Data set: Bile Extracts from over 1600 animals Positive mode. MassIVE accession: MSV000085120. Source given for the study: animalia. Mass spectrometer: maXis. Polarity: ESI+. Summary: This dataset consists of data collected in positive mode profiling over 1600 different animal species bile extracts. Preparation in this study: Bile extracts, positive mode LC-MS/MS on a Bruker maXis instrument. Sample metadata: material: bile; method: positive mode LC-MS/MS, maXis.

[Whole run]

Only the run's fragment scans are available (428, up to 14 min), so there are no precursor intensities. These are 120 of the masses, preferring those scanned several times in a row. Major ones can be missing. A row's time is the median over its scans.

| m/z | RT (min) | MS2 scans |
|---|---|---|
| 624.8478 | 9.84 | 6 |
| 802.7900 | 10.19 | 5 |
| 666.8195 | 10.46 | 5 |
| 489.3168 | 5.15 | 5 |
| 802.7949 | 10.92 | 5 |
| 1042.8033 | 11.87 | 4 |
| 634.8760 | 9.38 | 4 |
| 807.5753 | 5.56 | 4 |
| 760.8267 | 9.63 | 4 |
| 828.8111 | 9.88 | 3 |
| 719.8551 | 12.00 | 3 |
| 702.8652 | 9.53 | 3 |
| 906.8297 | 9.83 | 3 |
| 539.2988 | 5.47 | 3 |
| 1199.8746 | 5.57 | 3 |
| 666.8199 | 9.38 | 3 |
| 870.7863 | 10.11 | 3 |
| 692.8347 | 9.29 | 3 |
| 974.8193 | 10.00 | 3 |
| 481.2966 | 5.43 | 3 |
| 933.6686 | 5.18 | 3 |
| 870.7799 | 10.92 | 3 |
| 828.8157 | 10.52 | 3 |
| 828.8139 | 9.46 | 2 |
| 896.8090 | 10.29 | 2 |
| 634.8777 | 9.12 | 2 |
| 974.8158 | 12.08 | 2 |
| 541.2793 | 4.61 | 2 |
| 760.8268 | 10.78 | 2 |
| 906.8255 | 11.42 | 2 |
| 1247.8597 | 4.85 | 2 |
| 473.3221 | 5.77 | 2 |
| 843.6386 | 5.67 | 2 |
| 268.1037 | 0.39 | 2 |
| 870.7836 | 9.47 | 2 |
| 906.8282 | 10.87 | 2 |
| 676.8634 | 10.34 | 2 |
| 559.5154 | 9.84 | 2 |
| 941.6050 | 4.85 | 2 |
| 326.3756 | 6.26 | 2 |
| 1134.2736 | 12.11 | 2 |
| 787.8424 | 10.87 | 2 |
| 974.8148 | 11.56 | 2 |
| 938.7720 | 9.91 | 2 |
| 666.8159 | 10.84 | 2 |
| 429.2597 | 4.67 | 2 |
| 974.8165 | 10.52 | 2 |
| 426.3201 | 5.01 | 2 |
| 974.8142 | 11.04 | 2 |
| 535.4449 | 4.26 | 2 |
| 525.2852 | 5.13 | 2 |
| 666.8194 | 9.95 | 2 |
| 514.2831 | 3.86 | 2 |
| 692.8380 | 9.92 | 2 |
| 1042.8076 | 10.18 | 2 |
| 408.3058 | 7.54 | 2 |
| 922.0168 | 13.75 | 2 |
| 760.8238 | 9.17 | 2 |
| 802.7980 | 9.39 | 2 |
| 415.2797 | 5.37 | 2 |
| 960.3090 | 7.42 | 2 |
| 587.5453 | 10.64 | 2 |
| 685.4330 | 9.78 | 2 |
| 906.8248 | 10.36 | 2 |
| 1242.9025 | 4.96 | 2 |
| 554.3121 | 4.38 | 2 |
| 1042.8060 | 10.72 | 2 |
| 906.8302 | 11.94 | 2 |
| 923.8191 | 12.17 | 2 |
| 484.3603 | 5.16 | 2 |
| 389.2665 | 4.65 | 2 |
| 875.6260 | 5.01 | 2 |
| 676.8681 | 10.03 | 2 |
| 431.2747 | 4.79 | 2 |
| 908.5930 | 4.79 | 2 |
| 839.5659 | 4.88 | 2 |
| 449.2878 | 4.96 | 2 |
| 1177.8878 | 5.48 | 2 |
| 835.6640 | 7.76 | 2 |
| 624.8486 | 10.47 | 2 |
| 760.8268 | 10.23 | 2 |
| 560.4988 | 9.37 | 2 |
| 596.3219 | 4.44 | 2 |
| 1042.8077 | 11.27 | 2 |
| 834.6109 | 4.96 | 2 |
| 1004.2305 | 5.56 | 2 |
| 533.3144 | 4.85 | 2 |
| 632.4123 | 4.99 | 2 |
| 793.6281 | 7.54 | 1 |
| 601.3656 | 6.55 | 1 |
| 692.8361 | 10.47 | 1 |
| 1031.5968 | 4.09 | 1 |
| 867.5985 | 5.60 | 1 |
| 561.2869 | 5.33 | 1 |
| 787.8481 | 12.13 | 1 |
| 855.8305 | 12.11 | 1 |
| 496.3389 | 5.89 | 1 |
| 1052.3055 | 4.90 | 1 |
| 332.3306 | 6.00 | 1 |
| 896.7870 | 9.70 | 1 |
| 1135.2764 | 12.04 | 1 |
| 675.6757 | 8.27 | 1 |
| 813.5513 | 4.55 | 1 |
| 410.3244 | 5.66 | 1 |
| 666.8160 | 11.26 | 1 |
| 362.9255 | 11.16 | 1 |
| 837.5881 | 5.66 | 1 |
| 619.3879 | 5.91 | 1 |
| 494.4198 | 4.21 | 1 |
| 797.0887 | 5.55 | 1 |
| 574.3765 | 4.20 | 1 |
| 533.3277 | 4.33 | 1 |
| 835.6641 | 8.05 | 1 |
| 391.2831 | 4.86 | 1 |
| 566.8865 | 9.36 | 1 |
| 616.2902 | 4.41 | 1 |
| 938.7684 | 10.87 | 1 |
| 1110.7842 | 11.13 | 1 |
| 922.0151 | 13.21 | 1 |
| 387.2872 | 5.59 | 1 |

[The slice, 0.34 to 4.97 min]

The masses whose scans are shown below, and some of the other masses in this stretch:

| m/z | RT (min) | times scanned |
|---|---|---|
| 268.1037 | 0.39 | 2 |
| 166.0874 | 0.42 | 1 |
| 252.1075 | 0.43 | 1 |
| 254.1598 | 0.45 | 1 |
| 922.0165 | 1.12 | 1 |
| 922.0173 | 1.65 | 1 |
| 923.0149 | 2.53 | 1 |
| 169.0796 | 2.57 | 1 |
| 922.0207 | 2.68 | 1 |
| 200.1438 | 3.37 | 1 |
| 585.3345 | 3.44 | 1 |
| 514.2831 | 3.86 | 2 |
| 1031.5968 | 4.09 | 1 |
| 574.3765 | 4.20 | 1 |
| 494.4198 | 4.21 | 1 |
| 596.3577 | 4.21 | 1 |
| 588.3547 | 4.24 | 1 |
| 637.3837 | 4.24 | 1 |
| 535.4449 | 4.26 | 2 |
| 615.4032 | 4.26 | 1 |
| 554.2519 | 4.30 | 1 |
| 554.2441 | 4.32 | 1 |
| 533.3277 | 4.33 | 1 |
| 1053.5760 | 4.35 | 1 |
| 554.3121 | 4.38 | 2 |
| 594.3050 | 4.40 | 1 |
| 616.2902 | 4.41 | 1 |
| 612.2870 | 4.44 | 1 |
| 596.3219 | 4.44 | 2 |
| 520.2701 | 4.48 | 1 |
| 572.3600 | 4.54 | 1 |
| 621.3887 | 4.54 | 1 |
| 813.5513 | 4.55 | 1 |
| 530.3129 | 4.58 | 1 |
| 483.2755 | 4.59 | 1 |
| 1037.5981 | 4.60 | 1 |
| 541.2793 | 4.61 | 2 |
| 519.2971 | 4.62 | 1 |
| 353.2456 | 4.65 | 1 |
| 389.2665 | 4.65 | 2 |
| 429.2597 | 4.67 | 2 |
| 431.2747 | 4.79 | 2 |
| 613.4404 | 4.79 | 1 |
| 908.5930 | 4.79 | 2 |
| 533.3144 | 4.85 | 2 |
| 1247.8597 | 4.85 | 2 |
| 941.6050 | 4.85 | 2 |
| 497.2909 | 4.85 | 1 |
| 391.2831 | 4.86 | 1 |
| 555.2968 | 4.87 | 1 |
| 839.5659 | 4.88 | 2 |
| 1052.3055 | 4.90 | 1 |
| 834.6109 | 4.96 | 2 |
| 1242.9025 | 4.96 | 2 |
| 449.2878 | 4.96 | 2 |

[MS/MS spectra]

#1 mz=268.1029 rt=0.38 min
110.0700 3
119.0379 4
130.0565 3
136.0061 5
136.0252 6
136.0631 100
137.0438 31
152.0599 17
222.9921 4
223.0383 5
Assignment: Losses from the precursor: C5H8O4 to 136.0631. [M+H]+ of C10H13N5O4, probably Adenosine, Nc1ncnc2c1ncn2C1OC(CO)C(O)C1O. (p = 0.89).
Chance of each structure for C10H13N5O4 [M+H]+:
- 89% Adenosine, Nc1ncnc2c1ncn2C1OC(CO)C(O)C1O
- 11% not listed

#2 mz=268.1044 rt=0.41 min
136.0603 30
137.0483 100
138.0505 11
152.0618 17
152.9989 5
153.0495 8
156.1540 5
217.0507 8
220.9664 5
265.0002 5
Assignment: Tentatively Adenosine, Nc1ncnc2c1ncn2C1OC(CO)C(O)C1O (C10H13N5O4, [M+H]+). (p = 0.62).
Chance of each structure for C10H13N5O4 [M+H]+:
- 62% Adenosine, Nc1ncnc2c1ncn2C1OC(CO)C(O)C1O
- 3% 2'-Deoxyguanosine, N=c1nc(O)c2ncn(C3CC(O)C(CO)O3)c2[nH]1
- 35% not listed

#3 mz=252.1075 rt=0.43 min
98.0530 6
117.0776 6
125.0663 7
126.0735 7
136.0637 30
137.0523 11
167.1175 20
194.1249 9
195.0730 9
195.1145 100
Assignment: Composition C10H14N5O3+; not identified further. This scan alone may not settle the call. Much of the strong signal is not assigned to this ion.

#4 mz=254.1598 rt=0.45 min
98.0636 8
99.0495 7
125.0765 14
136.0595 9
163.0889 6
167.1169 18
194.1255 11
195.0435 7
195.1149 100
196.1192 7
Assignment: Tentatively Verpacamide A, NC(N)=NCCCC1NC(=O)C2CCCN2C1=O or a related isomer (C11H19N5O2, [M+H]+). This scan alone may not settle the call. (p = 0.57)

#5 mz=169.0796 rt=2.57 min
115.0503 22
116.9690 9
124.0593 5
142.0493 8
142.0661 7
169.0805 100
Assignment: Losses from the precursor: CH3NO to 124.0593.

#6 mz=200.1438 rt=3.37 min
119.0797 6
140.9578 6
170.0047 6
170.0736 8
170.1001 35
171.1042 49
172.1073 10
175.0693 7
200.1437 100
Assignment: Composition C14H18N+; not identified further. This scan alone may not settle the call.

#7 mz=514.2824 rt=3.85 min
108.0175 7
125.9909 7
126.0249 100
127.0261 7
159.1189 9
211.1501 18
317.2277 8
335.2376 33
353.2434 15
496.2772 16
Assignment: Losses from the precursor: H2O to 496.2772. Likely formula C26H43NO7S ([M+H]+, ion C26H44NO7S+). Much of the strong signal is not assigned to this ion.

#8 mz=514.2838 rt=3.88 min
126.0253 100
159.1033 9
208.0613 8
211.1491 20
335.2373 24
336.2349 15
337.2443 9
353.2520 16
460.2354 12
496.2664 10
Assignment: Best ion formula, uncertain: C26H44NO7S+. Much of the strong signal is not assigned to this ion.

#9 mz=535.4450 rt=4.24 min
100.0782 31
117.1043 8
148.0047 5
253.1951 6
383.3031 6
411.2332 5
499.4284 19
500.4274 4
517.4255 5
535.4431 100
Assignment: Losses from the precursor: 2 H2O to 499.4284.

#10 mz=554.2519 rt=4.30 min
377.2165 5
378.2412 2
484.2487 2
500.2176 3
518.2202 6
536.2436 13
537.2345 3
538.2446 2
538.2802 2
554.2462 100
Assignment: Losses from the precursor: H2O to 536.2436. Best ion formula, uncertain: C29H36N3O8+. This scan alone may not settle the call.

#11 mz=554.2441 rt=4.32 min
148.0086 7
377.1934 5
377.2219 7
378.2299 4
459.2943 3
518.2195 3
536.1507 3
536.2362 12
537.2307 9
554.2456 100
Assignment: Losses from the precursor: H2O to 536.2362.

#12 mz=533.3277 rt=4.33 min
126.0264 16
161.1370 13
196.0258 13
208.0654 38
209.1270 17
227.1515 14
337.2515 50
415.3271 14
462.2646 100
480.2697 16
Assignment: Tentatively Taurocholic acid, CC(CCC(=O)NCCS(=O)(=O)O)C1CCC2C3C(O)CC4CC(O)CCC4(C)C3CC(O)C12C or a related isomer (C26H45NO7S, [M+NH4]+). (p = 0.56)

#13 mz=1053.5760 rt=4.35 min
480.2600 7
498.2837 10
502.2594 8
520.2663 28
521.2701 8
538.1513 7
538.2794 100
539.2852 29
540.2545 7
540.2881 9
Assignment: Elutes with scan 12, and together they fit one molecule, C26H45NO7S, as [M+NH4]+ there and [2M+Na]+ here. So this ion is probably C52H90N2NaO14S2+.

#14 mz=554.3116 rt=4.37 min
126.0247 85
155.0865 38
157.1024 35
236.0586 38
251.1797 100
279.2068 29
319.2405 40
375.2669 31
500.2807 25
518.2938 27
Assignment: Composition C29H48NO7S+; not identified further. (p = 0.95)

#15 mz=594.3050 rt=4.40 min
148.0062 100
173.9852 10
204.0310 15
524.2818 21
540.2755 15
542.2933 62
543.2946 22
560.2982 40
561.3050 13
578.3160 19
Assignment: Losses from the precursor: 3 H2O to 540.2755. Likely formula C29H49NO8S ([M+Na]+, ion C29H49NNaO8S+). This scan alone may not settle the call. (p = 0.84)

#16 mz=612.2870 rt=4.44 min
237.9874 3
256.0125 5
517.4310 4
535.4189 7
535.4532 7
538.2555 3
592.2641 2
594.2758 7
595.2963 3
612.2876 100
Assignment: Unassigned.

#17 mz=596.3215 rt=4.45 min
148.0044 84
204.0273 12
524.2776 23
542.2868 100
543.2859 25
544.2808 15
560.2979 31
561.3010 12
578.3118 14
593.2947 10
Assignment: Losses from the precursor: H2O to 578.3118. Best ion formula, uncertain: C29H51NNaO8S+. (p = 0.69).
Chance of each structure for C29H51NO8S [M+Na]+:
- 10% CC(CCC(O)C(C)C(=O)NCCS(=O)(=O)O)C1CCC2C3C(O)CC4CC(O)CCC4(C)C3CC(O)C12C
- 90% not listed

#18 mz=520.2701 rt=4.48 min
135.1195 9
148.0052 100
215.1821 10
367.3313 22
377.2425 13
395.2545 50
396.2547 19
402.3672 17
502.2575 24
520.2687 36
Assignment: Likely formula C26H43NO6S ([M+Na]+, ion C26H43NNaO6S+). (p = 0.96) Likely class: Steroids and steroid derivatives.

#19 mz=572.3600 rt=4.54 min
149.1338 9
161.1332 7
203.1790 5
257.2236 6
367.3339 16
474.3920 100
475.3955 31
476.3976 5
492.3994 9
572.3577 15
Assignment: Low-mass fragments fit 161.1332 C12H17+, 149.1338 C11H17+.

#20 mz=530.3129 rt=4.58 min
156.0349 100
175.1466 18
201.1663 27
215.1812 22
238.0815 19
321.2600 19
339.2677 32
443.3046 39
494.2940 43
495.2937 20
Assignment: Losses from the precursor: 2 H2O to 494.2940. Composition C27H48NO7S+; not identified further. (p = 0.95).
Chance of each structure for C27H47NO7S [M+H]+:
- 15% CC(CCC(=O)NC(CO)CS(=O)(=O)O)C1CCC2C3CCC4CC(O)CCC4(C)C3CC(O)C12C
- 85% not listed

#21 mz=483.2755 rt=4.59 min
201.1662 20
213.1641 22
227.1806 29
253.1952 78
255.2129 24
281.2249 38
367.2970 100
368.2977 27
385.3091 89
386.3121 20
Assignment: Likely formula C26H46O8S ([M+H-2H2O]+, ion C26H43O6S+). (p = 0.93)

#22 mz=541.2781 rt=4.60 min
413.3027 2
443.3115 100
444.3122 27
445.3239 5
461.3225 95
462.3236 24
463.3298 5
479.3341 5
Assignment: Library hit: CC(CCC(CCO)OS(=O)(=O)O)C1CCC2C3C(O)CC4CC(O)CCC4(C)C3CC(O)C12C; C26H46O8S; [M+Na]+.

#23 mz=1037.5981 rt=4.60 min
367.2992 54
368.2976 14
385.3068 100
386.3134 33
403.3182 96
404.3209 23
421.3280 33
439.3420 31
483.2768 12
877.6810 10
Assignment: Composition C52H93O16S2+; not identified further.

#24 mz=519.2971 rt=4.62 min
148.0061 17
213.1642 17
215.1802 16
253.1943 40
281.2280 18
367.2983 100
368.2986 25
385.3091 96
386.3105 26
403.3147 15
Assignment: Appears at about the same time as scan 22, and together they fit one molecule, C26H46O8S, as [M+Na]+ there and [M+H]+ here. The ion is then C26H47O8S+.

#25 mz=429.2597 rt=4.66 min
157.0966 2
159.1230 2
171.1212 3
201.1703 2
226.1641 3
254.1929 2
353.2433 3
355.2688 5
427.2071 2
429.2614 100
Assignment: Best ion formula, uncertain: C24H38NaO5+. This scan alone may not settle the call.

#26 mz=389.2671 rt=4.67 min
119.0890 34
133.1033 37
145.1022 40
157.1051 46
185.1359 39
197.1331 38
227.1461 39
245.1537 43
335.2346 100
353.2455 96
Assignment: Composition C24H37O4+; not identified further. This scan alone may not settle the call.

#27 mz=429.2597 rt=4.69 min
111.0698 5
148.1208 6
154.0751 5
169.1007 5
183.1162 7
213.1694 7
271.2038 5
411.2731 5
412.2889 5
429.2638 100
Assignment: Best ion formula, uncertain: C24H38NaO5+. This scan alone may not settle the call.

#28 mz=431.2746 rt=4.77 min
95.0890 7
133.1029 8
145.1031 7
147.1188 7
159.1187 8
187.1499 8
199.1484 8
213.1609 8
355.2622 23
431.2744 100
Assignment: Best ion formula, uncertain: C24H40NaO5+. (p = 0.76)

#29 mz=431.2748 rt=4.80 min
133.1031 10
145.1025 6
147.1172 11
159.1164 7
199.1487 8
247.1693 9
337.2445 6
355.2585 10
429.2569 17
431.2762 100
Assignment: Composition C24H40NaO5+; not identified further.

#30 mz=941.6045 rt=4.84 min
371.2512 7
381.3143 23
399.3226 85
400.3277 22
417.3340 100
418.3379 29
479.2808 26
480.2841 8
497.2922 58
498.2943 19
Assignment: Best ion formula, uncertain: C51H86N2NaO12+. Another ion of the same compound would help confirm this. (p = 0.59)

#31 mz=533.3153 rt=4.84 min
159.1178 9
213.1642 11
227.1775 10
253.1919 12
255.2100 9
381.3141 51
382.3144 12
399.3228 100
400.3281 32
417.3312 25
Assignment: Composition C27H49O8S+; not identified further. Much of the strong signal is not assigned to this ion.

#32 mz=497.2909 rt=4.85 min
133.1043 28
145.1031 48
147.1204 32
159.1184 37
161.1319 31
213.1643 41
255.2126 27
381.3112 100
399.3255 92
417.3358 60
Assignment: Losses from the precursor: SO3 to 417.3358. Composition C27H45O6S+; not identified further. (p = 1.00)

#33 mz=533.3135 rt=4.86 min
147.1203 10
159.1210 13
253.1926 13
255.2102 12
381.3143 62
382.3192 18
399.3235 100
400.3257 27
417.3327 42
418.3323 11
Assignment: Composition C27H49O8S+; not identified further. This scan alone may not settle the call. Much of the strong signal is not assigned to this ion.

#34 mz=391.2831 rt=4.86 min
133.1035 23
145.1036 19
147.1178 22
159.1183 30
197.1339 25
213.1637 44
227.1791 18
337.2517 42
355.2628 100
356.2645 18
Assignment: Losses from the precursor: 2 H2O to 355.2628, 3 H2O to 337.2517. Likely formula C24H40O5 ([M+H-H2O]+, ion C24H39O4+). (p = 0.76). Likely class: Steroids and steroid derivatives.
Chance of each structure:
- 21% Apocholic acid, CC(CCC(=O)O)C1CCC2=C3CCC4CC(O)CCC4(C)C3CC(O)C21C as [M+H]+
- 12% cholic acid, CC(CCC(=O)O)C1CCC2C3C(O)CC4CC(O)CCC4(C)C3CC(O)C12C as [M+H-H2O]+
- 11% avicholic acid, CC(CCC(=O)O)C1C(O)CC2C3C(O)CC4CC(O)CCC4(C)C3CCC21C as [M+H-H2O]+
- 8% 7alpha-hydroxy-3-oxo-5beta-cholan-24-oate, CC(CCC(=O)O)C1CCC2C3C(O)CC4CC(=O)CCC4(C)C3CCC12C as [M+H]+
- 6% 1,3,12-Trihydroxycholan-24-oic acid, CC(CCC(=O)O)C1CCC2C3CCC4CC(O)CC(O)C4(C)C3CC(O)C12C as [M+H-H2O]+
- 42% not listed

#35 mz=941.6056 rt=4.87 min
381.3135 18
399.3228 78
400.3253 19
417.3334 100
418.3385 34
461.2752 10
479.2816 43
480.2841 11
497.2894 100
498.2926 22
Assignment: Best ion formula, uncertain: C51H86N2NaO12+. Another ion of the same compound would help confirm this. (p = 0.52)

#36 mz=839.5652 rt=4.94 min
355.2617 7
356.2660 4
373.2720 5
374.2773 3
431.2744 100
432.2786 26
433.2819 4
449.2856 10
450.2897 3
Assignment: Appears at about the same time as scan 34, and together they fit one molecule, C24H40O5, as [M+H-H2O]+ there and [2M+Na]+ here. So this ion is probably C48H80NaO10+.

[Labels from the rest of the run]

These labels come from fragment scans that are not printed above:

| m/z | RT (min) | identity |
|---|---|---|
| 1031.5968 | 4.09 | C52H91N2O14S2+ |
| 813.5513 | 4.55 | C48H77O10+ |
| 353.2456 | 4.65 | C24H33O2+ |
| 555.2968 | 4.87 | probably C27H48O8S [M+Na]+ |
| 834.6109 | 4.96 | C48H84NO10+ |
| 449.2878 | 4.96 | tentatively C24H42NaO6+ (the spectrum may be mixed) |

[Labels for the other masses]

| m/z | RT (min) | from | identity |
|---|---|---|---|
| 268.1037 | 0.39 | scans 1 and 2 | likely Adenosine, C10H13N5O4 [M+H]+ |
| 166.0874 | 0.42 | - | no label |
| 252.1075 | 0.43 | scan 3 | probably C10H14N5O3+ (the spectrum may be mixed) |
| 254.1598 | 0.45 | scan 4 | tentatively Verpacamide A or an isomer, C11H19N5O2 [M+H]+ |
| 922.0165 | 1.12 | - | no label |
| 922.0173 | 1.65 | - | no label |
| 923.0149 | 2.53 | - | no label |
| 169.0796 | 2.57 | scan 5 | no label |
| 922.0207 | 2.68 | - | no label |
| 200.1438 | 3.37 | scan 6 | probably C14H18N+ |
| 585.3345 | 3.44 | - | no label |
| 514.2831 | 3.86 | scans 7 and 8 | probably C26H43NO7S [M+H]+ (the spectrum may be mixed) |
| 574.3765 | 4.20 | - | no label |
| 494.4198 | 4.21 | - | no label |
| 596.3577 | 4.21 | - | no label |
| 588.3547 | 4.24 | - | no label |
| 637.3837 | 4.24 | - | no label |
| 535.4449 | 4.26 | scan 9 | no label |
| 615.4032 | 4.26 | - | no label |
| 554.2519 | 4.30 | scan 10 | tentatively C29H36N3O8+ |
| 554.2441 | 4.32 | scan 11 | no label |
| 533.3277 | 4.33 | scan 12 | tentatively Taurocholic acid or an isomer, C26H45NO7S [M+NH4]+ |
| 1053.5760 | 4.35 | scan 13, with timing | probably [2M+Na]+ of the molecule that gives 533.3277 (tentatively Taurocholic acid or an isomer) |
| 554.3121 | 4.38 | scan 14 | C29H48NO7S+ |
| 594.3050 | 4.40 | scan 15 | probably C29H49NO8S [M+Na]+ |
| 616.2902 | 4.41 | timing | probably [M+2Na-H]+ of the molecule that gives 594.3050 (C29H49NO8S) |
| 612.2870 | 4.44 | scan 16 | no label |
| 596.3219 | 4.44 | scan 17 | tentatively C29H51NNaO8S+ |
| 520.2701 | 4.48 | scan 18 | probably C26H43NO6S [M+Na]+ |
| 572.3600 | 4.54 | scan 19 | no label |
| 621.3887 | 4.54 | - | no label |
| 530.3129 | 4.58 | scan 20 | C27H48NO7S+ |
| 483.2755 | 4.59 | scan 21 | probably C26H46O8S [M+H-2H2O]+ |
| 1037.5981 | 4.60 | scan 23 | probably C52H93O16S2+ |
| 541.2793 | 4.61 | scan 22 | putatively CC(CCC(CCO)OS(=O)(=O)O)C1CCC2C3C(O)CC4CC(O)CCC4(C)C3CC(O)C12C, C26H46O8S [M+Na]+ |
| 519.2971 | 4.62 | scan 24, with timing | probably [M+H]+ of the molecule that gives 541.2793 (C26H46O8S) |
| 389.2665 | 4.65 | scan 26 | probably C24H37O4+ |
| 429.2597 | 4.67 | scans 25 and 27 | tentatively C24H38NaO5+ |
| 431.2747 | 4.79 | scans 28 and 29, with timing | probably [M+Na]+ of the molecule that gives 391.2831 (C24H40O5) |
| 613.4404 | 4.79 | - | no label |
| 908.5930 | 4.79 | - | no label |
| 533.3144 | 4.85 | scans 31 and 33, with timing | probably [M+H]+ of the molecule that gives 555.2968 (C27H48O8S) |
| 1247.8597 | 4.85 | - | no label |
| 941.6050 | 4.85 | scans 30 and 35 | tentatively C51H86N2NaO12+ |
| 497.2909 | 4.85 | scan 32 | C27H45O6S+ |
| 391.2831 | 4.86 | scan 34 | probably C24H40O5 [M+H-H2O]+ |
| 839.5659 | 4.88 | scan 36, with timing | probably [2M+Na]+ of the molecule that gives 391.2831 (C24H40O5) |
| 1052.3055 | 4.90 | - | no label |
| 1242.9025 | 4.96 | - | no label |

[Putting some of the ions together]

- At 4.33 min, 2 masses probably come from one molecule, tentatively Taurocholic acid or an isomer (C26H45NO7S): 533.3277 [M+NH4]+ and 1053.5760 [2M+Na]+.
- At 4.40 min, 2 masses probably come from one molecule, C29H49NO8S: 594.3050 [M+Na]+ and 616.2902 [M+2Na-H]+.
- At 4.61 min, 2 masses probably come from one molecule, putatively CC(CCC(CCO)OS(=O)(=O)O)C1CCC2C3C(O)CC4CC(O)CCC4(C)C3CC(O)C12C (C26H46O8S): 541.2793 [M+Na]+ and 519.2971 [M+H]+.
- At 4.86 min, 3 masses probably come from one molecule, C24H40O5: 391.2831 [M+H-H2O]+, 431.2747 [M+Na]+ and 839.5659 [2M+Na]+.
- At 4.87 min, 2 masses probably come from one molecule, C27H48O8S: 555.2968 [M+Na]+ and 533.3144 [M+H]+.